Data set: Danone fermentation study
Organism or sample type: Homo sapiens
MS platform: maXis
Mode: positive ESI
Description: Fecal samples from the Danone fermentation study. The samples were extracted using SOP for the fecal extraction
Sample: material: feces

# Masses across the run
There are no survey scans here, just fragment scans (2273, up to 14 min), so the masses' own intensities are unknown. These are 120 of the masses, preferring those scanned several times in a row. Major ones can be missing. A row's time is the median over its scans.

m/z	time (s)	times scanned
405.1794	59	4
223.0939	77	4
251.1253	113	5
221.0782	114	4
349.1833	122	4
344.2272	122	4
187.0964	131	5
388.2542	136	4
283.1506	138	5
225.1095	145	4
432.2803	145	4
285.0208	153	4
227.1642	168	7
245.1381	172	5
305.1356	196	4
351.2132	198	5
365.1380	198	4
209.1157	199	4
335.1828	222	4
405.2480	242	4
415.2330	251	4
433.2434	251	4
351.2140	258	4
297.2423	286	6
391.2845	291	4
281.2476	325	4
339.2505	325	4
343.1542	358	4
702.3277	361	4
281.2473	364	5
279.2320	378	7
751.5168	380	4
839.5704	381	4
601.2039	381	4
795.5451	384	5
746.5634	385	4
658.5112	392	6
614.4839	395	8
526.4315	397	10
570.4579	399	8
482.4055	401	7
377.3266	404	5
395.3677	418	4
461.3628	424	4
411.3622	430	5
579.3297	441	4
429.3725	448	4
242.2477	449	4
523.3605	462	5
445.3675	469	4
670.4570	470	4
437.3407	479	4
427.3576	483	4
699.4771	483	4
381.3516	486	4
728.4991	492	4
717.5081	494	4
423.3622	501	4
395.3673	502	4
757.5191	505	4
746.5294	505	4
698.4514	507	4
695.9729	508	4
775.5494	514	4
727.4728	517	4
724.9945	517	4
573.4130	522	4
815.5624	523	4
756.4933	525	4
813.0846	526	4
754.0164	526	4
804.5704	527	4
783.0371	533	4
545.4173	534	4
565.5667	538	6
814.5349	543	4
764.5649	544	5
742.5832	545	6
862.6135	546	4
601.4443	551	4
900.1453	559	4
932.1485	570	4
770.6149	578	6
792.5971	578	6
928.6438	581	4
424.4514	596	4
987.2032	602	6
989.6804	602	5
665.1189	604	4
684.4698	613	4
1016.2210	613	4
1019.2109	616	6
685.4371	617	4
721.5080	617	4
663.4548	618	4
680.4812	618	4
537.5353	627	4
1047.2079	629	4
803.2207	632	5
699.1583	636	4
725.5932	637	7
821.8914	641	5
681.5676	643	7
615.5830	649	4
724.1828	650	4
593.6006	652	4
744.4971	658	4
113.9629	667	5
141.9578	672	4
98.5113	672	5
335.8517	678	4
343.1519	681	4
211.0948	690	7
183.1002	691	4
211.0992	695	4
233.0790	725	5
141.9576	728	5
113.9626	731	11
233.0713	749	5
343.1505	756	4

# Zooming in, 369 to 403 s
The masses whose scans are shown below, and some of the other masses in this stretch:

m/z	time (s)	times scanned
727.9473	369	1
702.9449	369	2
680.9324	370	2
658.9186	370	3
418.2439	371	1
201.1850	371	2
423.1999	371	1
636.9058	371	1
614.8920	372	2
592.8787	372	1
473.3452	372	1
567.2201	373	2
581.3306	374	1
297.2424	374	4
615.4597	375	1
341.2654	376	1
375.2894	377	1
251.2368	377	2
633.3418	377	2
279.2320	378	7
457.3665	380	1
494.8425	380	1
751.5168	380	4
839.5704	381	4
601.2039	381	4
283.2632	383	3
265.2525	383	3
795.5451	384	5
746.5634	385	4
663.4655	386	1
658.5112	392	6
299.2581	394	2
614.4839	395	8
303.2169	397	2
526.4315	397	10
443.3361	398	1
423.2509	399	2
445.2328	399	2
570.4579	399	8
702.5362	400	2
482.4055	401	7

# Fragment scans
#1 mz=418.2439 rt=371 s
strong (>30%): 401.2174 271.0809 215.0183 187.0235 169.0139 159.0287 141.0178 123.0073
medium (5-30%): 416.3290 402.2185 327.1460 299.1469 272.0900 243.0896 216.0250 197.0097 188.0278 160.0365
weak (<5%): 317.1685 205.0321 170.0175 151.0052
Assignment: C20H36NO8+; most likely C20H32O8 as [M+NH4]+. No structure assigned. Estimated probability 0.94. Class: Carboxylic acids and derivatives.
Fragment ions: 141.0178 C6H5O4+ | 159.0287 C6H7O5+ | 187.0235 C7H7O6+ | 215.0183 C8H7O7+ | 272.0900 C12H16O7+• | 299.1469 C15H23O6+ | 401.2174 C20H33O8+ (NH3 lost)

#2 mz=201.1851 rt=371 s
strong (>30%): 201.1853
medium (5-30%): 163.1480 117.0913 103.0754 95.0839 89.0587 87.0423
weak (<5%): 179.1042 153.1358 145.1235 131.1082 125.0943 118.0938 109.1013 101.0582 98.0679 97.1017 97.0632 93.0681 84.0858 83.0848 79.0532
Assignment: [M+H]+ of C12H24O2; probably Dodecanoic acid, CCCCCCCCCCCC(=O)O or a near isomer. Estimated probability 0.72.
Fragment ions: 79.0532 C6H7+ | 83.0848 C6H11+ | 97.1017 C7H13+ | 103.0754 C5H11O2+ (C7H14 lost) | 109.1013 C8H13+ | 117.0913 C6H13O2+ (C6H12 lost) | 201.1853 C12H25O2+ (precursor)

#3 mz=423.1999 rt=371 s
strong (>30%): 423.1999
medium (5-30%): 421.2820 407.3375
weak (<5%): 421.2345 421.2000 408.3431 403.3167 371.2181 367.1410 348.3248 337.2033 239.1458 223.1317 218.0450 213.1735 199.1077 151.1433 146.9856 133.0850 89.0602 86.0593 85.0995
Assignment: Elutes with scan 1, and together they fit one molecule, C20H32O8, as [M+NH4]+ there and [M+Na]+ here. So this ion is probably C20H32NaO8+.

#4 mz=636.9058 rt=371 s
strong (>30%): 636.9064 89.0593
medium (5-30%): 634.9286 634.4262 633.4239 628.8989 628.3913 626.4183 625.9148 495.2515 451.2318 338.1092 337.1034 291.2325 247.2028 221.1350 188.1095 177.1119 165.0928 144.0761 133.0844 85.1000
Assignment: Small ions: 144.0761 C5H10N3O2+, 89.0593 C4H9O2+.

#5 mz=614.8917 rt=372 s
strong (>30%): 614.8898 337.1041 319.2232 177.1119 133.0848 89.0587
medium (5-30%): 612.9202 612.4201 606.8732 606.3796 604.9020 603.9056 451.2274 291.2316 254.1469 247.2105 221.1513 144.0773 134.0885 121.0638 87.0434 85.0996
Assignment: Small ions: 89.0587 C4H9O2+, 87.0434 C4H7O2+.

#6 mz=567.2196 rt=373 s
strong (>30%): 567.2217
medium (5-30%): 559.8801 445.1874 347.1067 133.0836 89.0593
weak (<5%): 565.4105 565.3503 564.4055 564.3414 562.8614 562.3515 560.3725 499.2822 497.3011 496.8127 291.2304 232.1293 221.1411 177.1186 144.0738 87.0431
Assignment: Ion formula probably C29H36NaO10+.

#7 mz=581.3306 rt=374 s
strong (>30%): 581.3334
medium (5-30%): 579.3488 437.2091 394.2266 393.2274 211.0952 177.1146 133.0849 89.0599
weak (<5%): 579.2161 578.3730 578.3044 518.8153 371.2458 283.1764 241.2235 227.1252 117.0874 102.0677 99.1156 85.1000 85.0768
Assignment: Small ions: 89.0599 C4H9O2+, 85.0768 C4H9N2+.

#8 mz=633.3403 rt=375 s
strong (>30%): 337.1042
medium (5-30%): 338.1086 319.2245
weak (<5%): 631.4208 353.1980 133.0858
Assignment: Ion formula probably C36H50NaO8+. Estimated probability 0.67.
Fragment ions: 337.1042 C18H18NaO5+

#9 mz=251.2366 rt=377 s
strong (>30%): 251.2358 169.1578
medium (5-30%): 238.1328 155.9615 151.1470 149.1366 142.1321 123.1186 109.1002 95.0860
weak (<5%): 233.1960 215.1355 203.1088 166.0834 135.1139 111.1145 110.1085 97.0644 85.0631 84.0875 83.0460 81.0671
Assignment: Ion formula probably C17H31O+. Estimated probability 0.84.
Fragment ions: 95.0860 C7H11+ | 97.0644 C6H9O+ | 109.1002 C8H13+ | 151.1470 C11H19+ | 169.1578 C11H21O+ (C6H10 lost) | 251.2358 C17H31O+ (precursor)
Ranked candidates for C17H30O [M+H]+: CCC(O)C1C2CCC3C2C(C)(C)CCCC31C: 0.26 | CCC12CCC3C(C)(C)CCCC3(C)C1CCO2: 0.06 | COCC1CCC(C)(C)C23CCC(C2)C(C)(C)C13: 0.03 | none of these: 0.65

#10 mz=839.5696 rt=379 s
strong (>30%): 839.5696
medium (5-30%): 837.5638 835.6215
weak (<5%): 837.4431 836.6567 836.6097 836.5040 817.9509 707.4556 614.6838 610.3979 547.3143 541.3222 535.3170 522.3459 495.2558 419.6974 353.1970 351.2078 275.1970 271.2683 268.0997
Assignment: Ion formula probably C41H84NaO15+. Another ion of the same compound would help confirm this.

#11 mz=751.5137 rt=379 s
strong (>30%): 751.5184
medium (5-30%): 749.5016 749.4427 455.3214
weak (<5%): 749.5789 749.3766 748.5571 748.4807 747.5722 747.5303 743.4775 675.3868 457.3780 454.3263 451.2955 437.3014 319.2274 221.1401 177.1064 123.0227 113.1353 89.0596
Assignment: Ion formula probably C37H76NaO13+. Another ion of the same compound would help confirm this.

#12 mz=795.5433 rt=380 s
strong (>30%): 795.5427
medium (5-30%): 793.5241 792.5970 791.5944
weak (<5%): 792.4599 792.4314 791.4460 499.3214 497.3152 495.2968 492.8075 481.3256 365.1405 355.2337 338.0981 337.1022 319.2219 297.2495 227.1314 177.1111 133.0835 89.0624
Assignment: Ion formula probably C39H80NaO14+. Another ion of the same compound would help confirm this.

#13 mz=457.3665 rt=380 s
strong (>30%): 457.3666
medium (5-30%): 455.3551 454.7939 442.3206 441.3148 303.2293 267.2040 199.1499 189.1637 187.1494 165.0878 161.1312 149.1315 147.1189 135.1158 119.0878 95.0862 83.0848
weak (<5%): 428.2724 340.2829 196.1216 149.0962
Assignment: The ion is C30H49O3+.

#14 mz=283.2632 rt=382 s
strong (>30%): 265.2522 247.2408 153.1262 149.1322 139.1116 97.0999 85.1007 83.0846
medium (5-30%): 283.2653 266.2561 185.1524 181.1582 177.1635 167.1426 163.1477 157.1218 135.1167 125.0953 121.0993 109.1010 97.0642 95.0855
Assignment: The ion is C18H35O2+. Estimated probability 1.00.
Fragment ions: 83.0846 C6H11+ | 85.1007 C6H13+ | 95.0855 C7H11+ | 97.0642 C6H9O+ | 109.1010 C8H13+ | 125.0953 C8H13O+ | 135.1167 C10H15+ | 139.1116 C9H15O+ | 149.1322 C11H17+ | 153.1262 C10H17O+ | 157.1218 C9H17O2+ | 167.1426 C11H19O+ | 181.1582 C12H21O+ | 185.1524 C11H21O2+ (C7H14 lost) | 247.2408 C18H31+ (2 H2O lost) | 265.2522 C18H33O+ (H2O lost) | 283.2653 C18H35O2+ (precursor)

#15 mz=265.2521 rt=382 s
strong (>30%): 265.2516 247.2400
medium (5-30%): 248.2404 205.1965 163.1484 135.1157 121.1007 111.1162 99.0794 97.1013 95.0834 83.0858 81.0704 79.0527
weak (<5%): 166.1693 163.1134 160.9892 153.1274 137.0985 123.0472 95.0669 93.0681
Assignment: The ion is C18H33O+.

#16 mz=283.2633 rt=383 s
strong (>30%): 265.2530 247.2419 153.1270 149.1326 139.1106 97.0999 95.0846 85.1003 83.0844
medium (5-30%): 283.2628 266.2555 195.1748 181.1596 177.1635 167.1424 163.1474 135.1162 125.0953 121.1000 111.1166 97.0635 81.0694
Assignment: The ion is C18H35O2+. Estimated probability 1.00.
Fragment ions: 81.0694 C6H9+ | 85.1003 C6H13+ | 95.0846 C7H11+ | 111.1166 C8H15+ | 125.0953 C8H13O+ | 135.1162 C10H15+ | 139.1106 C9H15O+ | 149.1326 C11H17+ | 153.1270 C10H17O+ | 167.1424 C11H19O+ | 195.1748 C13H23O+ (C5H12O lost) | 247.2419 C18H31+ (2 H2O lost) | 265.2530 C18H33O+ (H2O lost) | 283.2628 C18H35O2+ (precursor)

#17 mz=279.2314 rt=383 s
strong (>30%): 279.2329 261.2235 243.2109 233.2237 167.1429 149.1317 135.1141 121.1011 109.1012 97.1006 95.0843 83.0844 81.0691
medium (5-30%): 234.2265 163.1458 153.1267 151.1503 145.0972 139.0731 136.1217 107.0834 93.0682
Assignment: The ion is C18H31O2+. This scan alone may not settle the call.

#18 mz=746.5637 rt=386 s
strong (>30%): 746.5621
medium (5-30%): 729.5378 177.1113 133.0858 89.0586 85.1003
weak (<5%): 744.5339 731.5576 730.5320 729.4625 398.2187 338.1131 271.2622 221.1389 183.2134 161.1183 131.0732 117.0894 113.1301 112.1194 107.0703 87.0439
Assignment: C37H80NO13+; most likely C37H76O13 as [M+NH4]+. No structure assigned. Estimated probability 0.92. Class: Organooxygen compounds.
Fragment ions: 85.1003 C6H13+ | 87.0439 C4H7O2+ | 89.0586 C4H9O2+ | 107.0703 C4H11O3+ | 133.0858 C6H13O3+ | 177.1113 C8H17O4+ | 221.1389 C10H21O5+ | 271.2622 C17H35O2+ | 398.2187 C20H32NO7+ | 729.5378 C37H77O13+ (NH3 lost) | 730.5320 C36H76NO13+ (CH4 lost) | 746.5621 C37H80NO13+ (precursor)
Ranked candidates for C37H76O13 [M+NH4]+: CCCCCCCCCCCCCOCCOCCOCCOCCOCCOCCOCCOCCOCCOCCOCCOCCO: 0.34 | CC(C)CCCCCCCCCCOCCOCCOCCOCCOCCOCCOCCOCCOCCOCCOCCOCCO: 0.06 | none of these: 0.60

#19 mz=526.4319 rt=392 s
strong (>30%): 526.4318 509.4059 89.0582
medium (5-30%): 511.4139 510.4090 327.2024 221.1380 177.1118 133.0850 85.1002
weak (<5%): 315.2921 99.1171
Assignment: C27H60NO8+; most likely C27H56O8 as [M+NH4]+. No structure assigned. Estimated probability 0.91.
Fragment ions: 85.1002 C6H13+ | 99.1171 C7H15+ | 327.2024 C14H31O8+ | 509.4059 C27H57O8+ (NH3 lost) | 526.4318 C27H60NO8+ (precursor)
Ranked candidates for C27H56O8 [M+NH4]+: CCCCCCCCCCCCCOCCOCCOCCOCCOCCOCCOCCO: 0.23 | CC(C)CCCCCCCCCCOCCOCCOCCOCCOCCOCCOCCO: 0.16 | none of these: 0.61

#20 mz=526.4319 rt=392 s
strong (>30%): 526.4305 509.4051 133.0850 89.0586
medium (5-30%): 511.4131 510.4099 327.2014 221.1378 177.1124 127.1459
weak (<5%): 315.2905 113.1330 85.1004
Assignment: C27H60NO8+; most likely C27H56O8 as [M+NH4]+. No structure assigned. Estimated probability 0.92. Class: Organooxygen compounds.
Fragment ions: 85.1004 C6H13+ | 113.1330 C8H17+ | 327.2014 C14H31O8+ | 509.4051 C27H57O8+ (NH3 lost) | 526.4305 C27H60NO8+ (precursor)
Ranked candidates for C27H56O8 [M+NH4]+: CCCCCCCCCCCCCOCCOCCOCCOCCOCCOCCOCCO: 0.23 | CC(C)CCCCCCCCCCOCCOCCOCCOCCOCCOCCOCCO: 0.16 | none of these: 0.61

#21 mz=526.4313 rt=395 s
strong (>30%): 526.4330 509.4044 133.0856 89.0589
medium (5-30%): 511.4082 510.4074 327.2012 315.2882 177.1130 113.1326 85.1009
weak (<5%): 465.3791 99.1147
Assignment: C27H60NO8+; most likely C27H56O8 as [M+NH4]+. No structure assigned. Estimated probability 0.91.
Fragment ions: 85.1009 C6H13+ | 113.1326 C8H17+ | 327.2012 C14H31O8+ | 465.3791 C25H53O7+ (C2H7NO lost) | 509.4044 C27H57O8+ (NH3 lost)
Ranked candidates for C27H56O8 [M+NH4]+: CCCCCCCCCCCCCOCCOCCOCCOCCOCCOCCOCCO: 0.23 | CC(C)CCCCCCCCCCOCCOCCOCCOCCOCCOCCOCCO: 0.16 | none of these: 0.61

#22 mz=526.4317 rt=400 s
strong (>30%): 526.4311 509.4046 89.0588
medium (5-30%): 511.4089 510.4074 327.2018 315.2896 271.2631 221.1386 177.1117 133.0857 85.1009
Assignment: C27H60NO8+; most likely C27H56O8 as [M+NH4]+. No structure assigned. Estimated probability 0.92. Class: Organooxygen compounds.
Fragment ions: 85.1009 C6H13+ | 271.2631 C17H35O2+ | 327.2018 C14H31O8+ | 509.4046 C27H57O8+ (NH3 lost) | 526.4311 C27H60NO8+ (precursor)
Ranked candidates for C27H56O8 [M+NH4]+: CCCCCCCCCCCCCOCCOCCOCCOCCOCCOCCOCCO: 0.23 | CC(C)CCCCCCCCCCOCCOCCOCCOCCOCCOCCOCCO: 0.16 | none of these: 0.61

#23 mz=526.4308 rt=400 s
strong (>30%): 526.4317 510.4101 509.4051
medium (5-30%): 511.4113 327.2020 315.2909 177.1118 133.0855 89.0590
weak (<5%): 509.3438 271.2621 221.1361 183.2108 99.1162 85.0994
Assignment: C27H60NO8+; most likely C27H56O8 as [M+NH4]+. No structure assigned. Estimated probability 0.92.
Fragment ions: 99.1162 C7H15+ | 183.2108 C13H27+ | 271.2621 C17H35O2+ | 327.2020 C14H31O8+ | 509.4051 C27H57O8+ (NH3 lost) | 526.4317 C27H60NO8+ (precursor)
Ranked candidates for C27H56O8 [M+NH4]+: CCCCCCCCCCCCCOCCOCCOCCOCCOCCOCCOCCO: 0.23 | CC(C)CCCCCCCCCCOCCOCCOCCOCCOCCOCCOCCO: 0.16 | none of these: 0.61

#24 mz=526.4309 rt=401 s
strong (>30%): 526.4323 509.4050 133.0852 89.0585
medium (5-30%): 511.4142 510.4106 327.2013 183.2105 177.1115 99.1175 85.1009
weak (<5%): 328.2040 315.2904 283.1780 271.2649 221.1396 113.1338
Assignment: C27H60NO8+; most likely C27H56O8 as [M+NH4]+. No structure assigned. Estimated probability 0.92.
Fragment ions: 85.1009 C6H13+ | 99.1175 C7H15+ | 183.2105 C13H27+ | 327.2013 C14H31O8+ | 509.4050 C27H57O8+ (NH3 lost) | 526.4323 C27H60NO8+ (precursor)
Ranked candidates for C27H56O8 [M+NH4]+: CCCCCCCCCCCCCOCCOCCOCCOCCOCCOCCOCCO: 0.23 | CC(C)CCCCCCCCCCOCCOCCOCCOCCOCCOCCOCCO: 0.16 | none of these: 0.61

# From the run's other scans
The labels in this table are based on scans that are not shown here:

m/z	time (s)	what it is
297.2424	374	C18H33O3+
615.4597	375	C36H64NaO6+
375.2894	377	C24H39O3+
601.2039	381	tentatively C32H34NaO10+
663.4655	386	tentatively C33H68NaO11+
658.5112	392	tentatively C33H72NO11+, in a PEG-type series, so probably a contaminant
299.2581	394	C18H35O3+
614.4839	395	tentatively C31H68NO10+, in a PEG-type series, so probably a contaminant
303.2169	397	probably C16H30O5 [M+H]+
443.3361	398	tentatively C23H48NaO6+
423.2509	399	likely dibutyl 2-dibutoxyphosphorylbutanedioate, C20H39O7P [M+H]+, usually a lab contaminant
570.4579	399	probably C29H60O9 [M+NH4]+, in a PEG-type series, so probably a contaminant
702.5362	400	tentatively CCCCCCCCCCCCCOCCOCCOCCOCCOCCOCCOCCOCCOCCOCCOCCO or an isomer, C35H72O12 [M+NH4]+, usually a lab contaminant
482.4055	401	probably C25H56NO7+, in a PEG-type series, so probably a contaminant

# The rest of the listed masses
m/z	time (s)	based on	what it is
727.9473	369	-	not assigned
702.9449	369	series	likely an ethoxylated polymer, one of a series with steps of C2H4O
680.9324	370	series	likely an ethoxylated polymer, one of a series with steps of C2H4O
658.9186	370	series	likely an ethoxylated polymer, one of a series with steps of C2H4O
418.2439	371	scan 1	probably C20H32O8 [M+NH4]+
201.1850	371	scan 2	likely Dodecanoic acid or an isomer, C12H24O2 [M+H]+
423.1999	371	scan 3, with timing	probably [M+Na]+ of the molecule that gives 418.2439 (C20H32O8)
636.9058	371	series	likely an ethoxylated polymer, one of a series with steps of C2H4O
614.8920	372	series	likely an ethoxylated polymer, one of a series with steps of C2H4O
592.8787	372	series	likely an ethoxylated polymer, one of a series with steps of C2H4O
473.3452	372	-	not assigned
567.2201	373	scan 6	tentatively C29H36NaO10+
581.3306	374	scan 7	not assigned
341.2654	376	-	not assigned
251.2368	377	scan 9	tentatively C17H31O+
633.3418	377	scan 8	tentatively C36H50NaO8+
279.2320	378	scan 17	probably C18H31O2+
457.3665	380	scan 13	probably C30H49O3+
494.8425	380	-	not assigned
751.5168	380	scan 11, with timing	probably [M+Na]+ of the molecule that gives 746.5634 (C37H76O13), in a PEG-type series, so probably a contaminant
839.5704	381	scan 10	tentatively C41H84NaO15+
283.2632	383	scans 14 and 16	C18H35O2+
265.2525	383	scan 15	probably C18H33O+
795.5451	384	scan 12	tentatively C39H80NaO14+
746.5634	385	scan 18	probably C37H76O13 [M+NH4]+, in a PEG-type series, so probably a contaminant
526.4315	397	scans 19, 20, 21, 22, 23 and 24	probably C27H56O8 [M+NH4]+, in a PEG-type series, so probably a contaminant
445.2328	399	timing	probably [M+Na]+ of the molecule that gives 423.2509 (likely dibutyl 2-dibutoxyphosphorylbutanedioate), usually a lab contaminant

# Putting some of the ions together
- At 371 s, 2 masses probably come from one molecule, C20H32O8: 418.2439 [M+NH4]+ and 423.1999 [M+Na]+.
- At 385 s, 2 masses probably come from one molecule, C37H76O13, in a PEG-type series, so probably a contaminant: 746.5634 [M+NH4]+ and 751.5168 [M+Na]+.
- At 399 s, 2 masses probably come from one molecule, likely dibutyl 2-dibutoxyphosphorylbutanedioate (C20H39O7P), usually a lab contaminant: 423.2509 [M+H]+ and 445.2328 [M+Na]+.